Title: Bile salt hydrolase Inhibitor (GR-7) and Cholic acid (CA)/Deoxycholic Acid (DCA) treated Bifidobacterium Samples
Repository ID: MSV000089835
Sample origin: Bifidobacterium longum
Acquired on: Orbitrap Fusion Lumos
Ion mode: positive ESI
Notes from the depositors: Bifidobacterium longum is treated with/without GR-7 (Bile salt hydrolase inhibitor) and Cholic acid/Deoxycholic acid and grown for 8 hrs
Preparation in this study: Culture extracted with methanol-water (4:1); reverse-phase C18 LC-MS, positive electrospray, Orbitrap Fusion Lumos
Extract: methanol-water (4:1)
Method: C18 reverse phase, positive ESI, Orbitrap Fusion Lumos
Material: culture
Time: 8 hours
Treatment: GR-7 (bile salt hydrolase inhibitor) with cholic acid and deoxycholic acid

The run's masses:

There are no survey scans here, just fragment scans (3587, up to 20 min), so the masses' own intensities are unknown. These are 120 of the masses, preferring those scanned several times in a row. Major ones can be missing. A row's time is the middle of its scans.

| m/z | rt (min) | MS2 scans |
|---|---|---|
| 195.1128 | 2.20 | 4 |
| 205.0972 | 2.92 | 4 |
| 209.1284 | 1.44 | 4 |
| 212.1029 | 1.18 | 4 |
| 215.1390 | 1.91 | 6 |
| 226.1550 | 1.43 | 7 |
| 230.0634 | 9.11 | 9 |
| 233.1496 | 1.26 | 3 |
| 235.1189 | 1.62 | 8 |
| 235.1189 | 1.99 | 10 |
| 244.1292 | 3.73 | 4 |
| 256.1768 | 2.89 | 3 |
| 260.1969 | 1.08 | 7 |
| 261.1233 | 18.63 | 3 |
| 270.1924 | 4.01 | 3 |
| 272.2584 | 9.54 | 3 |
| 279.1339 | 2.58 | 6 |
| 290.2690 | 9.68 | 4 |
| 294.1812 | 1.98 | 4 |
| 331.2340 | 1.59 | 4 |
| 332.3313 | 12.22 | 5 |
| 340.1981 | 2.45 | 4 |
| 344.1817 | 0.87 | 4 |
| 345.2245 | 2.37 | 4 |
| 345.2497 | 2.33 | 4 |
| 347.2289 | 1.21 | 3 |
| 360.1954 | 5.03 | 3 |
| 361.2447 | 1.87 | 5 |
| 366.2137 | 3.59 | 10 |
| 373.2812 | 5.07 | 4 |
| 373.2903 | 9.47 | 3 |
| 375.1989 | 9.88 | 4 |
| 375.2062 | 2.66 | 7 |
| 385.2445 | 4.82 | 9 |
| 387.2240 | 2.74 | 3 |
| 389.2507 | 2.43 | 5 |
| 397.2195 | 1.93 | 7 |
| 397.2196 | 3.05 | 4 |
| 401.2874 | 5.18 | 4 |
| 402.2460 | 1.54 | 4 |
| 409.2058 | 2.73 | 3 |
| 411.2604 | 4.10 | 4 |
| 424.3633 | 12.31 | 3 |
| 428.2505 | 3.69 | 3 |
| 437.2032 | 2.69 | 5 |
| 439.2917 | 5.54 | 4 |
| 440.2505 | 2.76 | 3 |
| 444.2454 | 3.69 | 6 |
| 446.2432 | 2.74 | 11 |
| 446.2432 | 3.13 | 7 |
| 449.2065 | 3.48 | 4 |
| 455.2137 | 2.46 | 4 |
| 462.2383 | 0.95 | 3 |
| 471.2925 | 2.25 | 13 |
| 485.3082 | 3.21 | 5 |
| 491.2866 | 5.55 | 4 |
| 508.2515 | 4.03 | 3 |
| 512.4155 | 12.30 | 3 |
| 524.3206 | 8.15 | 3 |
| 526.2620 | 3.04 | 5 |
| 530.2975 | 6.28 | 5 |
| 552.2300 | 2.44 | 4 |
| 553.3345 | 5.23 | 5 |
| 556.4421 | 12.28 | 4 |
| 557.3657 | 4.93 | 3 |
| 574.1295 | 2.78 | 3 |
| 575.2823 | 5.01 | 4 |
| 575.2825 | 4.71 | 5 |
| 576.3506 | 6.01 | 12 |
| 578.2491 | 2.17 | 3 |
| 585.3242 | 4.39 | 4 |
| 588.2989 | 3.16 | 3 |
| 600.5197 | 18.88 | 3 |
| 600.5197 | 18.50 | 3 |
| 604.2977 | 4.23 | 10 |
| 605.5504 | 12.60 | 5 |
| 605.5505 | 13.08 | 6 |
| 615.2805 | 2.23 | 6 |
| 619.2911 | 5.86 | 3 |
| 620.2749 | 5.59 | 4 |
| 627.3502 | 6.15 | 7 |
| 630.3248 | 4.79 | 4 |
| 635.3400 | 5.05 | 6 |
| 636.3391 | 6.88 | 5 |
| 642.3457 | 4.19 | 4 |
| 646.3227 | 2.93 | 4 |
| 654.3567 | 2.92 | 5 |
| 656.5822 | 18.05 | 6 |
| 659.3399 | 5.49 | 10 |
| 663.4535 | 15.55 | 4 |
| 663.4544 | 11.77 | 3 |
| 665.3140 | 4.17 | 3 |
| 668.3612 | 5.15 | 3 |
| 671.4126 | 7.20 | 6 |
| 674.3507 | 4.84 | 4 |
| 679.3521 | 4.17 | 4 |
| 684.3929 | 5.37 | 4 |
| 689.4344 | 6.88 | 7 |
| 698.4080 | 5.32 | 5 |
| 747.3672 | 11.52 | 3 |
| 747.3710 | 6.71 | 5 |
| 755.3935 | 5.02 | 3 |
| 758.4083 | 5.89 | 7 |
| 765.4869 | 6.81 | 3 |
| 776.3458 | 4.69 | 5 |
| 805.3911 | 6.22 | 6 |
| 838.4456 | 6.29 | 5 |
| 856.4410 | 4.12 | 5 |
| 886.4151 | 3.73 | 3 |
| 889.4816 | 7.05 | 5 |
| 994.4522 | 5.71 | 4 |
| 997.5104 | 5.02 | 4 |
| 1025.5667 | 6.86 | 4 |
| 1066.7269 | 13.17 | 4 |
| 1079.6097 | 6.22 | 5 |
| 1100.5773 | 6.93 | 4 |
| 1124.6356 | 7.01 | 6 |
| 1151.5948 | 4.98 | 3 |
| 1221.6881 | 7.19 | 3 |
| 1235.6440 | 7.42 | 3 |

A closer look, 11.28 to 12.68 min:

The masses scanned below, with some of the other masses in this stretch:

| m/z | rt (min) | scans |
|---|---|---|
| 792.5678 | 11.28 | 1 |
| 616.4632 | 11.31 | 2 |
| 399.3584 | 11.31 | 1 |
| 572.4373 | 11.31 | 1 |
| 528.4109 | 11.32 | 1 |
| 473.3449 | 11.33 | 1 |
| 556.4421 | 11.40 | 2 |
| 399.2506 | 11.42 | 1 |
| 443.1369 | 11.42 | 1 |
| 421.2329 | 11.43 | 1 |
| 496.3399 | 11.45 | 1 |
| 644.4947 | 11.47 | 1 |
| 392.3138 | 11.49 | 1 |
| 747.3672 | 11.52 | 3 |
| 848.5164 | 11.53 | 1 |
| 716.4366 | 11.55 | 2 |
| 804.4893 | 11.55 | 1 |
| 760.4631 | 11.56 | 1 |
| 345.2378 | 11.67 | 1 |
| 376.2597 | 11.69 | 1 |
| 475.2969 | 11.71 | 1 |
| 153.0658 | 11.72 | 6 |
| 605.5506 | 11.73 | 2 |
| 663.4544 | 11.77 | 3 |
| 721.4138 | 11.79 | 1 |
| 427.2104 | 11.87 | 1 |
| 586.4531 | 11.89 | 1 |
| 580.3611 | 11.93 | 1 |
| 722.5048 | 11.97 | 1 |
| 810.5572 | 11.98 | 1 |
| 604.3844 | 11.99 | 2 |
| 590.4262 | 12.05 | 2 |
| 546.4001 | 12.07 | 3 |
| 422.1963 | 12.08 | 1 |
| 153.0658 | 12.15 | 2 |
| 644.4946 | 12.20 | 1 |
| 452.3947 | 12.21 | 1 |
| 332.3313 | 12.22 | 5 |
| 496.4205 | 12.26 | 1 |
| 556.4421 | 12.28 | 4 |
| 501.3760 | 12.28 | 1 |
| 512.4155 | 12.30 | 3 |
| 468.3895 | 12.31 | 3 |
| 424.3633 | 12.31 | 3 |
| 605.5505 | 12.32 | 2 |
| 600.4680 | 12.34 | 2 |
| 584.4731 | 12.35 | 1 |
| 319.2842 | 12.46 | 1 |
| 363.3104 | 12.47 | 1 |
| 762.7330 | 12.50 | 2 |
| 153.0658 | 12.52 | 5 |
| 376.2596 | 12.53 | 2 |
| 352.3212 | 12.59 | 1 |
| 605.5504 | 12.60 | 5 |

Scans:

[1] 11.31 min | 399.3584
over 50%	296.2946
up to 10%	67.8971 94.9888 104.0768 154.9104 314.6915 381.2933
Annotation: [M+H]+ of C23H46N2O3; a weak lead is pendecamaine, CCCCCCCCCCCCCCCC(=O)NCCC[N+](C)(C)CC(=O)[O-] or something close to it. Likely class: Carboxylic acids and derivatives.
Peak assignments: m/z 296.2946 C19H38NO+ loss of C4H9NO2

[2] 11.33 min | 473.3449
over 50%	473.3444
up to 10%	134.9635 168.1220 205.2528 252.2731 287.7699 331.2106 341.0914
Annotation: Best ion formula, uncertain: C24H50NaO7+. This ion alone may not settle the call.

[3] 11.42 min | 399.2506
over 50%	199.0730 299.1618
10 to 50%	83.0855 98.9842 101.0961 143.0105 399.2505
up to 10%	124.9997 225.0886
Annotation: Putatively Tri(butoxyethyl)phosphate (C18H39O7P, [M+H]+): CCCCOCCOP(=O)(OCCOCCCC)OCCOCCCC.
Peak assignments: m/z 83.0855 C6H11+; m/z 98.9842 H4O4P+; m/z 101.0961 C6H13O+; m/z 124.9997 C2H6O4P+; m/z 143.0105 C2H8O5P+; m/z 199.0730 C6H16O5P+; m/z 225.0886 C8H18O5P+ loss of C10H22O2; m/z 299.1618 C12H28O6P+ loss of C6H12O; m/z 399.2505 C18H40O7P+ precursor

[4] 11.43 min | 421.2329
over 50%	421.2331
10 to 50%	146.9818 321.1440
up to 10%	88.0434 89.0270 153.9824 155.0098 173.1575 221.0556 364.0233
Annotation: Elutes with scan 3, and the two masses fit one molecule, C18H39O7P, as [M+H]+ there and [M+Na]+ here. Tentatively Tri(butoxyethyl)phosphate, CCCCOCCOP(=O)(OCCOCCCC)OCCOCCCC (C18H39O7P, [M+Na]+). Likely class: Organic phosphoric acids and derivatives.
Structure candidates for C18H39O7P [M+Na]+, most likely first: Tri(butoxyethyl)phosphate, CCCCOCCOP(=O)(OCCOCCCC)OCCOCCCC: 71%; other: 29%
Peak assignments: m/z 146.9818 C2H5NaO4P+; m/z 221.0556 C6H15NaO5P+; m/z 321.1440 C12H27NaO6P+ loss of C6H12O; m/z 421.2331 C18H39NaO7P+ precursor

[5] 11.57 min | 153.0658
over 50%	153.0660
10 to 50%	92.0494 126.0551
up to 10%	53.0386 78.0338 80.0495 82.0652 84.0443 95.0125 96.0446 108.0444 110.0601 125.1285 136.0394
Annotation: Level 3: C7H8N2O2 | [M+H]+ | c1(=O)ccn(C)cc1C(=N)O or isomer. Compound class: Pyridines and derivatives.
Peak assignments: m/z 53.0386 C4H5+ loss of C3H4N2O2; m/z 78.0338 C5H4N+ loss of C2H5NO2; m/z 80.0495 C5H6N+ loss of C2H3NO2; m/z 84.0443 C4H6NO+ loss of C3H3NO; m/z 92.0494 C6H6N+ loss of CH3NO2; m/z 95.0125 C5H3O2+ loss of C2H6N2; m/z 108.0444 C6H6NO+ loss of CH3NO; m/z 136.0394 C7H6NO2+ loss of NH3; m/z 153.0660 C7H9N2O2+ precursor

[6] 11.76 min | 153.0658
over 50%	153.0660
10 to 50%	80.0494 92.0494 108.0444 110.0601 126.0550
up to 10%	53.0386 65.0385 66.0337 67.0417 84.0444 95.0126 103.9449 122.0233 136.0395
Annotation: C7H8N2O2, [M+H]+: Cn1ccc(=O)c(C(=N)O)c1 or an isomer (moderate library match). Ambiguous: N1-Methyl-2-pyridone-5-carboxamide (Cn1cc(C(=N)O)ccc1=O) fits too. Compound class: Organoheterocyclic compounds / Pyridines and derivatives.
Peak assignments: m/z 53.0386 C4H5+ loss of C3H4N2O2; m/z 80.0494 C5H6N+ loss of C2H3NO2; m/z 84.0444 C4H6NO+ loss of C3H3NO; m/z 92.0494 C6H6N+ loss of CH3NO2; m/z 95.0126 C5H3O2+ loss of C2H6N2; m/z 108.0444 C6H6NO+ loss of CH3NO; m/z 136.0395 C7H6NO2+ loss of NH3; m/z 153.0660 C7H9N2O2+ precursor

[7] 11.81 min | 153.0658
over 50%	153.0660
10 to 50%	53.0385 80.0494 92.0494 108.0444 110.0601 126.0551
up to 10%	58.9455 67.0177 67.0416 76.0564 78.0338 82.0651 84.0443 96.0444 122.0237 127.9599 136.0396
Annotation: Level 3: C7H8N2O2 | [M+H]+ | Cn1ccc(=O)c(C(=N)O)c1 or isomer Alternative with the same formula: N1-Methyl-2-pyridone-5-carboxamide (Cn1cc(C(=N)O)ccc1=O). Class: Organoheterocyclic compounds > Pyridines and derivatives.
Peak assignments: m/z 53.0385 C4H5+ loss of C3H4N2O2; m/z 67.0177 C4H3O+ loss of C3H6N2O; m/z 78.0338 C5H4N+ loss of C2H5NO2; m/z 80.0494 C5H6N+ loss of C2H3NO2; m/z 84.0443 C4H6NO+ loss of C3H3NO; m/z 92.0494 C6H6N+ loss of CH3NO2; m/z 108.0444 C6H6NO+ loss of CH3NO; m/z 136.0396 C7H6NO2+ loss of NH3; m/z 153.0660 C7H9N2O2+ precursor

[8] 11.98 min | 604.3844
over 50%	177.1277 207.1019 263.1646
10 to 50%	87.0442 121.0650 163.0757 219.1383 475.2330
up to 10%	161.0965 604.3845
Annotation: [M+NH4]+ of C34H50O8: Cc1cc(CCC(=O)OCCOCCOCCOC(=O)CCc2cc(C)c(O)c(C(C)(C)C)c2)cc(C(C)(C)C)c1O, or an isomer much like it. Likely class: Benzene and substituted derivatives.
Structure candidates for C34H50O8 [M+NH4]+, most likely first: Cc1cc(CCC(=O)OCCOCCOCCOC(=O)CCc2cc(C)c(O)c(C(C)(C)C)c2)cc(C(C)(C)C)c1O: 45%; other: 55%
Peak assignments: m/z 87.0442 C4H7O2+; m/z 121.0650 C8H9O+; m/z 161.0965 C11H13O+; m/z 163.0757 C10H11O2+; m/z 177.1277 C12H17O+; m/z 207.1019 C12H15O3+; m/z 219.1383 C14H19O2+; m/z 263.1646 C16H23O3+; m/z 475.2330 C26H35O8+ loss of C8H19N; m/z 604.3845 C34H54NO8+ precursor

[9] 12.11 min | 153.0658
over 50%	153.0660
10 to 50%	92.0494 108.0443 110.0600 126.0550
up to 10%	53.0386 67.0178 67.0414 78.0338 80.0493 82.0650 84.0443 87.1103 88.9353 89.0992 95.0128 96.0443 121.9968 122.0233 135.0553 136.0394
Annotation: Level 3: C7H8N2O2 | [M+H]+ | Cn1ccc(=O)c(C(=N)O)c1 or isomer Could also be N1-Methyl-2-pyridone-5-carboxamide (Cn1cc(C(=N)O)ccc1=O).
Peak assignments: m/z 53.0386 C4H5+ loss of C3H4N2O2; m/z 67.0178 C4H3O+ loss of C3H6N2O; m/z 78.0338 C5H4N+ loss of C2H5NO2; m/z 80.0493 C5H6N+ loss of C2H3NO2; m/z 84.0443 C4H6NO+ loss of C3H3NO; m/z 92.0494 C6H6N+ loss of CH3NO2; m/z 95.0128 C5H3O2+ loss of C2H6N2; m/z 108.0443 C6H6NO+ loss of CH3NO; m/z 136.0394 C7H6NO2+ loss of NH3; m/z 153.0660 C7H9N2O2+ precursor

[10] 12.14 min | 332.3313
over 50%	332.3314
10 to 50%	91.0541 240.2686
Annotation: Ion formula C23H42N+; adduct and structure open.
Peak assignments: m/z 91.0541 C7H7+; m/z 240.2686 C16H34N+ loss of C7H8; m/z 332.3314 C23H42N+ precursor

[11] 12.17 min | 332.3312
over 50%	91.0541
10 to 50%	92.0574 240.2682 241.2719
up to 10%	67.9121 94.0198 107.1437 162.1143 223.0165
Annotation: [M]+ of C23H42N: Benzyl-dimethyl-tetradecylammonium, CCCCCCCCCCCCCC[N+](C)(C)Cc1ccccc1, or an isomer much like it. Likely class: Benzene and substituted derivatives.
Peak assignments: m/z 91.0541 C7H7+; m/z 240.2682 C16H34N+ loss of C7H8

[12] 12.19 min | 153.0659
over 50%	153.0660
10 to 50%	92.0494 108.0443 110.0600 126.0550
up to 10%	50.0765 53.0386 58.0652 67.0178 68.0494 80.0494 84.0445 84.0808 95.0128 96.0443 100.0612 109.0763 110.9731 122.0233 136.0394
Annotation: [M+H]+ of C7H8N2O2; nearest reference Cn1ccc(=O)c(C(=N)O)c1, or a close isomer.
Peak assignments: m/z 53.0386 C4H5+ loss of C3H4N2O2; m/z 67.0178 C4H3O+ loss of C3H6N2O; m/z 68.0494 C4H6N+ loss of C3H3NO2; m/z 80.0494 C5H6N+ loss of C2H3NO2; m/z 84.0445 C4H6NO+ loss of C3H3NO; m/z 92.0494 C6H6N+ loss of CH3NO2; m/z 95.0128 C5H3O2+ loss of C2H6N2; m/z 108.0443 C6H6NO+ loss of CH3NO; m/z 136.0394 C7H6NO2+ loss of NH3; m/z 153.0660 C7H9N2O2+ precursor

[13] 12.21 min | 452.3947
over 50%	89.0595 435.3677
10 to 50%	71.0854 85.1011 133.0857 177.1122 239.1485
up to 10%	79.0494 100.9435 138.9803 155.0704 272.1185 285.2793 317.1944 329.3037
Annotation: [M+NH4]+ of C24H50O6; a weak lead is CCCCCCCCCCCCCCOCCOCCOCCOCCOCCO or something close to it. Likely class: Organooxygen compounds.
Peak assignments: m/z 71.0854 C5H11+; m/z 85.1011 C6H13+; m/z 155.0704 C8H11O3+; m/z 239.1485 C10H23O6+; m/z 435.3677 C24H51O6+ loss of NH3

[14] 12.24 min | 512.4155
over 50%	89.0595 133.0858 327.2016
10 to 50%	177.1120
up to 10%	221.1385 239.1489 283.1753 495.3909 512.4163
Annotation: Ion C26H58NO8+, likely [M+NH4]+ of C26H54O8; structure open. Likely class: Organooxygen compounds.
Structure candidates for C26H54O8 [M+NH4]+, most likely first: Dodecylheptaglycol, CCCCCCCCCCCCOCCOCCOCCOCCOCCOCCOCCO: 18%; CCCCCCCCCCC(C)OCCOCCOCCOCCOCCOCCOCCO (in silico): 7%; CCCCCCCC(CCCC)OCCOCCOCCOCCOCCOCCOCCO: 6%; other: 69%
Peak assignments: m/z 89.0595 C4H9O2+; m/z 133.0858 C6H13O3+; m/z 177.1120 C8H17O4+; m/z 239.1489 C10H23O6+; m/z 283.1753 C12H27O7+; m/z 327.2016 C14H31O8+ loss of C12H27N; m/z 512.4163 C26H58NO8+ precursor

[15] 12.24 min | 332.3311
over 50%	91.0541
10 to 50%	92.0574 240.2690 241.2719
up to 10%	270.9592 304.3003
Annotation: [M]+ of C23H42N: Benzyl-dimethyl-tetradecylammonium, CCCCCCCCCCCCCC[N+](C)(C)Cc1ccccc1, or an isomer much like it. Likely class: Benzene and substituted derivatives.
Peak assignments: m/z 91.0541 C7H7+; m/z 240.2690 C16H34N+ loss of C7H8; m/z 304.3003 C21H38N+ loss of C2H4

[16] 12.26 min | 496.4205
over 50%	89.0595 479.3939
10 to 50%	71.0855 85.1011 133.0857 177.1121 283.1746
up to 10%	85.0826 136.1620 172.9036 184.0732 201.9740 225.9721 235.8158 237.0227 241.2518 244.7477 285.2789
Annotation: [M+NH4]+ of C26H54O7; a weak lead is 3,6,9,12,15,18-Hexaoxadotriacontan-1-ol, CCCCCCCCCCCCCCOCCOCCOCCOCCOCCOCCO or something close to it. Likely class: Organooxygen compounds.
Peak assignments: m/z 71.0855 C5H11+; m/z 85.1011 C6H13+; m/z 241.2518 C16H33O+; m/z 283.1746 C12H27O7+; m/z 479.3939 C26H55O7+ loss of NH3

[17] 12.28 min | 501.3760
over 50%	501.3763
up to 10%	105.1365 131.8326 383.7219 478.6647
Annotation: Comes out with scan 16, and the two masses fit one molecule, C26H54O7, as [M+NH4]+ there and [M+Na]+ here. The ion is then C26H54NaO7+.

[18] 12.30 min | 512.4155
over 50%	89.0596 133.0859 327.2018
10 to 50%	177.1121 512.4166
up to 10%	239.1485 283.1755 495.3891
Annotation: Ion C26H58NO8+, likely [M+NH4]+ of C26H54O8; structure open. Likely class: Organooxygen compounds.
Structure candidates for C26H54O8 [M+NH4]+, most likely first: Dodecylheptaglycol, CCCCCCCCCCCCOCCOCCOCCOCCOCCOCCOCCO: 18%; CCCCCCCCCCC(C)OCCOCCOCCOCCOCCOCCOCCO (in silico): 7%; CCCCCCCC(CCCC)OCCOCCOCCOCCOCCOCCOCCO: 6%; other: 69%
Peak assignments: m/z 89.0596 C4H9O2+; m/z 133.0859 C6H13O3+; m/z 177.1121 C8H17O4+; m/z 239.1485 C10H23O6+; m/z 283.1755 C12H27O7+; m/z 327.2018 C14H31O8+ loss of C12H27N; m/z 495.3891 C26H55O8+ loss of NH3; m/z 512.4166 C26H58NO8+ precursor

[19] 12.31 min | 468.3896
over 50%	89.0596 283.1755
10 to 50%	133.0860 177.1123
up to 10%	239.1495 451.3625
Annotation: Ion C24H54NO7+, likely [M+NH4]+ of C24H50O7; structure open. Likely class: Organooxygen compounds.
Structure candidates for C24H50O7 [M+NH4]+, most likely first: Hexaethylene glycol monododecyl ether, CCCCCCCCCCCCOCCOCCOCCOCCOCCOCCO: 45%; CCCCCCCCCCC(C)OCCOCCOCCOCCOCCOCCO (in silico): 4%; CCCCCCCC(CCCC)OCCOCCOCCOCCOCCOCCO: 3%; other: 48%
Peak assignments: m/z 283.1755 C12H27O7+ loss of C12H27N; m/z 451.3625 C24H51O7+ loss of NH3

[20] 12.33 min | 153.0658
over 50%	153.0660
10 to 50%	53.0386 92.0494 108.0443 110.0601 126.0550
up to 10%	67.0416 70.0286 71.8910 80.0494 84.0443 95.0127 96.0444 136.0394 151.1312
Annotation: [M+H]+ of C7H8N2O2; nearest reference Cn1ccc(=O)c(C(=N)O)c1, or a close isomer.
Peak assignments: m/z 53.0386 C4H5+ loss of C3H4N2O2; m/z 80.0494 C5H6N+ loss of C2H3NO2; m/z 84.0443 C4H6NO+ loss of C3H3NO; m/z 92.0494 C6H6N+ loss of CH3NO2; m/z 95.0127 C5H3O2+ loss of C2H6N2; m/z 108.0443 C6H6NO+ loss of CH3NO; m/z 136.0394 C7H6NO2+ loss of NH3; m/z 153.0660 C7H9N2O2+ precursor

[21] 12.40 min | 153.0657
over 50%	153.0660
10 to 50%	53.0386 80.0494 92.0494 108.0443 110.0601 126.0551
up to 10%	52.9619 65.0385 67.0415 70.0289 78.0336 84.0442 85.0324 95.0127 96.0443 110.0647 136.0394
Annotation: C7H8N2O2, [M+H]+: OC(=N)c1cn(C)ccc1=O or an isomer (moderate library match). The spectrum does not separate it from N1-Methyl-2-pyridone-5-carboxamide (Cn1cc(C(=N)O)ccc1=O).
Peak assignments: m/z 53.0386 C4H5+ loss of C3H4N2O2; m/z 78.0336 C5H4N+ loss of C2H5NO2; m/z 80.0494 C5H6N+ loss of C2H3NO2; m/z 84.0442 C4H6NO+ loss of C3H3NO; m/z 92.0494 C6H6N+ loss of CH3NO2; m/z 95.0127 C5H3O2+ loss of C2H6N2; m/z 108.0443 C6H6NO+ loss of CH3NO; m/z 136.0394 C7H6NO2+ loss of NH3; m/z 153.0660 C7H9N2O2+ precursor

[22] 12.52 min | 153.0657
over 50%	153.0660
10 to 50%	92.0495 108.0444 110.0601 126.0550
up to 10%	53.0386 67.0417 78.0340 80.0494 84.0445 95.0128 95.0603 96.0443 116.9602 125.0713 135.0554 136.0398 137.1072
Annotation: C7H8N2O2, [M+H]+: Cn1ccc(=O)c(C(=N)O)c1 or an isomer (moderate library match). Class: Organoheterocyclic compounds / Pyridines and derivatives.
Peak assignments: m/z 53.0386 C4H5+ loss of C3H4N2O2; m/z 78.0340 C5H4N+ loss of C2H5NO2; m/z 80.0494 C5H6N+ loss of C2H3NO2; m/z 84.0445 C4H6NO+ loss of C3H3NO; m/z 92.0495 C6H6N+ loss of CH3NO2; m/z 95.0128 C5H3O2+ loss of C2H6N2; m/z 108.0444 C6H6NO+ loss of CH3NO; m/z 136.0398 C7H6NO2+ loss of NH3; m/z 153.0660 C7H9N2O2+ precursor

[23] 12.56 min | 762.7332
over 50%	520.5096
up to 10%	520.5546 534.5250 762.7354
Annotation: Best ion formula, uncertain: C49H96NO4+.
Peak assignments: m/z 520.5096 C34H66NO2+; m/z 534.5250 C35H68NO2+; m/z 762.7354 C49H96NO4+ precursor

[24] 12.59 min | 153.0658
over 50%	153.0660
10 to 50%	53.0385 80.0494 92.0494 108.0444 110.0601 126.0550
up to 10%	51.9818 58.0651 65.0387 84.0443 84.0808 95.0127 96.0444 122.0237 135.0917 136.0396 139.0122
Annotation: [M+H]+ of C7H8N2O2; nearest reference Cn1ccc(=O)c(C(=N)O)c1, or a close isomer. Belongs to Organoheterocyclic compounds / Pyridines and derivatives.
Peak assignments: m/z 53.0385 C4H5+ loss of C3H4N2O2; m/z 80.0494 C5H6N+ loss of C2H3NO2; m/z 84.0443 C4H6NO+ loss of C3H3NO; m/z 92.0494 C6H6N+ loss of CH3NO2; m/z 95.0127 C5H3O2+ loss of C2H6N2; m/z 108.0444 C6H6NO+ loss of CH3NO; m/z 136.0396 C7H6NO2+ loss of NH3; m/z 153.0660 C7H9N2O2+ precursor

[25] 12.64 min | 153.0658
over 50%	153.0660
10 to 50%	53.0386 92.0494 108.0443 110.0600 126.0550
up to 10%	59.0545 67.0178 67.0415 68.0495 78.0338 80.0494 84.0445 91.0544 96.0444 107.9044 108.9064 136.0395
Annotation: C7H8N2O2, [M+H]+: Cn1ccc(=O)c(C(=N)O)c1 or an isomer (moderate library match). The spectrum does not separate it from N1-Methyl-2-pyridone-5-carboxamide (Cn1cc(C(=N)O)ccc1=O). (Pyridines and derivatives).
Peak assignments: m/z 53.0386 C4H5+ loss of C3H4N2O2; m/z 67.0178 C4H3O+ loss of C3H6N2O; m/z 68.0495 C4H6N+ loss of C3H3NO2; m/z 78.0338 C5H4N+ loss of C2H5NO2; m/z 80.0494 C5H6N+ loss of C2H3NO2; m/z 84.0445 C4H6NO+ loss of C3H3NO; m/z 92.0494 C6H6N+ loss of CH3NO2; m/z 108.0443 C6H6NO+ loss of CH3NO; m/z 136.0395 C7H6NO2+ loss of NH3; m/z 153.0660 C7H9N2O2+ precursor

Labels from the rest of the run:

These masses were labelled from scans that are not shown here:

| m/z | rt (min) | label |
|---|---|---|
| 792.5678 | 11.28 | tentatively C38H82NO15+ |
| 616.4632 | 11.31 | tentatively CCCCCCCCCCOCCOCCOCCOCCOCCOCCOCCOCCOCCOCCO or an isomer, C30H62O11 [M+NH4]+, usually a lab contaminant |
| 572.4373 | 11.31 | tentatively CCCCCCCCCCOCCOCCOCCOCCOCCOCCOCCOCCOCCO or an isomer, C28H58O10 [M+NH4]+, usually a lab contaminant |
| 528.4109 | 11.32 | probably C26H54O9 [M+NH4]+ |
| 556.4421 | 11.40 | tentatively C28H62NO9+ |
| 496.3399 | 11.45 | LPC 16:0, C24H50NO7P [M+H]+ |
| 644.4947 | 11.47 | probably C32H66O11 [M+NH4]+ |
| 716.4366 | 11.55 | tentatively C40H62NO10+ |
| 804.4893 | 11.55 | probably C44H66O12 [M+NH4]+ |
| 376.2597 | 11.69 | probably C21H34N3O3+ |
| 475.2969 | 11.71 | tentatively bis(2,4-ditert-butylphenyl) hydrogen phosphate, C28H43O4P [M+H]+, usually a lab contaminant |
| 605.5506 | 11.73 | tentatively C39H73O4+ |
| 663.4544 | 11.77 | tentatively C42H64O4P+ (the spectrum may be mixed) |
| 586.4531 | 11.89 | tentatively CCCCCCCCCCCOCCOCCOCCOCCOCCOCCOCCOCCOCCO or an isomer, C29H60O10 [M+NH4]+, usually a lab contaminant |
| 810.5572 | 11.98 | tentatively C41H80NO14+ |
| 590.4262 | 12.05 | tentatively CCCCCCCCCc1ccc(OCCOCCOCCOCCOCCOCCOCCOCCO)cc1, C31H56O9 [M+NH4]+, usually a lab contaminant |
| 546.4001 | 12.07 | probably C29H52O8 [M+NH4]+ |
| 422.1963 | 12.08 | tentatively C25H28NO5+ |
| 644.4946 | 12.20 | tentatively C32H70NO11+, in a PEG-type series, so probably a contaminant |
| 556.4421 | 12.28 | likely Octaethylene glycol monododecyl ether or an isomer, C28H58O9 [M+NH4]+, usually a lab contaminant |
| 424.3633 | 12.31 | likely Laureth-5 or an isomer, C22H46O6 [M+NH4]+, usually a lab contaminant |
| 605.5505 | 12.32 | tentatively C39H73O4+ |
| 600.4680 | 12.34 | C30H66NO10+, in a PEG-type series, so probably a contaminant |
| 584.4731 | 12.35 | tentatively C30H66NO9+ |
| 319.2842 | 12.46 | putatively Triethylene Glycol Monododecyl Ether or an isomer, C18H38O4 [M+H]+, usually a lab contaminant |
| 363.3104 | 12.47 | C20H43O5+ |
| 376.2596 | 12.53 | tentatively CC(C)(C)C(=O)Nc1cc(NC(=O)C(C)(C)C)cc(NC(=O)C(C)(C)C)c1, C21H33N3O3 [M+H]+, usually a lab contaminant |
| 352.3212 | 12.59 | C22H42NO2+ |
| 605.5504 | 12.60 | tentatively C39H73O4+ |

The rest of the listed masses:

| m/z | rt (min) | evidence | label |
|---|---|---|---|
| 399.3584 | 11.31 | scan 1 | tentatively pendecamaine or an isomer, C23H46N2O3 [M+H]+, usually a lab contaminant |
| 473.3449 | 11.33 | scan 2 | tentatively C24H50NaO7+ |
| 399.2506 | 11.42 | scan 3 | putatively Tri(butoxyethyl)phosphate, C18H39O7P [M+H]+, usually a lab contaminant |
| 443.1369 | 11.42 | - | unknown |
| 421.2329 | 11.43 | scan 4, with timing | probably [M+Na]+ of the molecule that gives 399.2506 (putatively Tri(butoxyethyl)phosphate), usually a lab contaminant |
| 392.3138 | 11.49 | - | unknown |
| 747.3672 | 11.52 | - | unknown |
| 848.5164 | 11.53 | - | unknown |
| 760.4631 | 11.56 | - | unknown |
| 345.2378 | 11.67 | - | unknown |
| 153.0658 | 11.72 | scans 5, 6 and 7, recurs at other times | tentatively Cn1ccc(=O)c(C(=N)O)c1 or an isomer, C7H8N2O2 [M+H]+ (perhaps background, or a peak's tail) |
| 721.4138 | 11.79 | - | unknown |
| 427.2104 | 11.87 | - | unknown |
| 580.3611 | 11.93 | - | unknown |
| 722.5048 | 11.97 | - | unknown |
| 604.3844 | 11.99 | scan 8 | Cc1cc(CCC(=O)OCCOCCOCCOC(=O)CCc2cc(C)c(O)c(C(C)(C)C)c2)cc(C(C)(C)C)c1O or an isomer, C34H50O8 [M+NH4]+, usually a lab contaminant |
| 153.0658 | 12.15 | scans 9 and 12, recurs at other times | tentatively Cn1ccc(=O)c(C(=N)O)c1 or an isomer, C7H8N2O2 [M+H]+ (perhaps background, or a peak's tail) |
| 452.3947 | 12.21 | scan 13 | tentatively CCCCCCCCCCCCCCOCCOCCOCCOCCOCCO or an isomer, C24H50O6 [M+NH4]+, usually a lab contaminant |
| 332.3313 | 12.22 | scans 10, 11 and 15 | Benzyl-dimethyl-tetradecylammonium or an isomer, C23H42N [M]+, usually a lab contaminant |
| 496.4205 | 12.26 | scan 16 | tentatively 3,6,9,12,15,18-Hexaoxadotriacontan-1-ol or an isomer, C26H54O7 [M+NH4]+, usually a lab contaminant |
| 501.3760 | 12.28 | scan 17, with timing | probably [M+Na]+ of the molecule that gives 496.4205 (tentatively 3,6,9,12,15,18-Hexaoxadotriacontan-1-ol or an isomer), usually a lab contaminant |
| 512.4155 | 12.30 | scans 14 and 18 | probably C26H54O8 [M+NH4]+, in a PEG-type series, so probably a contaminant |
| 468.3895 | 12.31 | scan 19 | probably C24H50O7 [M+NH4]+, in a PEG-type series, so probably a contaminant |
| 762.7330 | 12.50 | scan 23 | tentatively C49H96NO4+ |
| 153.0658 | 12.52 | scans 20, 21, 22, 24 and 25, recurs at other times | tentatively Cn1ccc(=O)c(C(=N)O)c1 or an isomer, C7H8N2O2 [M+H]+ (perhaps background, or a peak's tail) |

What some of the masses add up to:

- At 11.42 min, 2 masses probably come from one molecule, putatively Tri(butoxyethyl)phosphate (C18H39O7P), usually a lab contaminant: 399.2506 [M+H]+ and 421.2329 [M+Na]+.
- At 12.26 min, 2 masses probably come from one molecule, tentatively 3,6,9,12,15,18-Hexaoxadotriacontan-1-ol or an isomer (C26H54O7), usually a lab contaminant: 496.4205 [M+NH4]+ and 501.3760 [M+Na]+.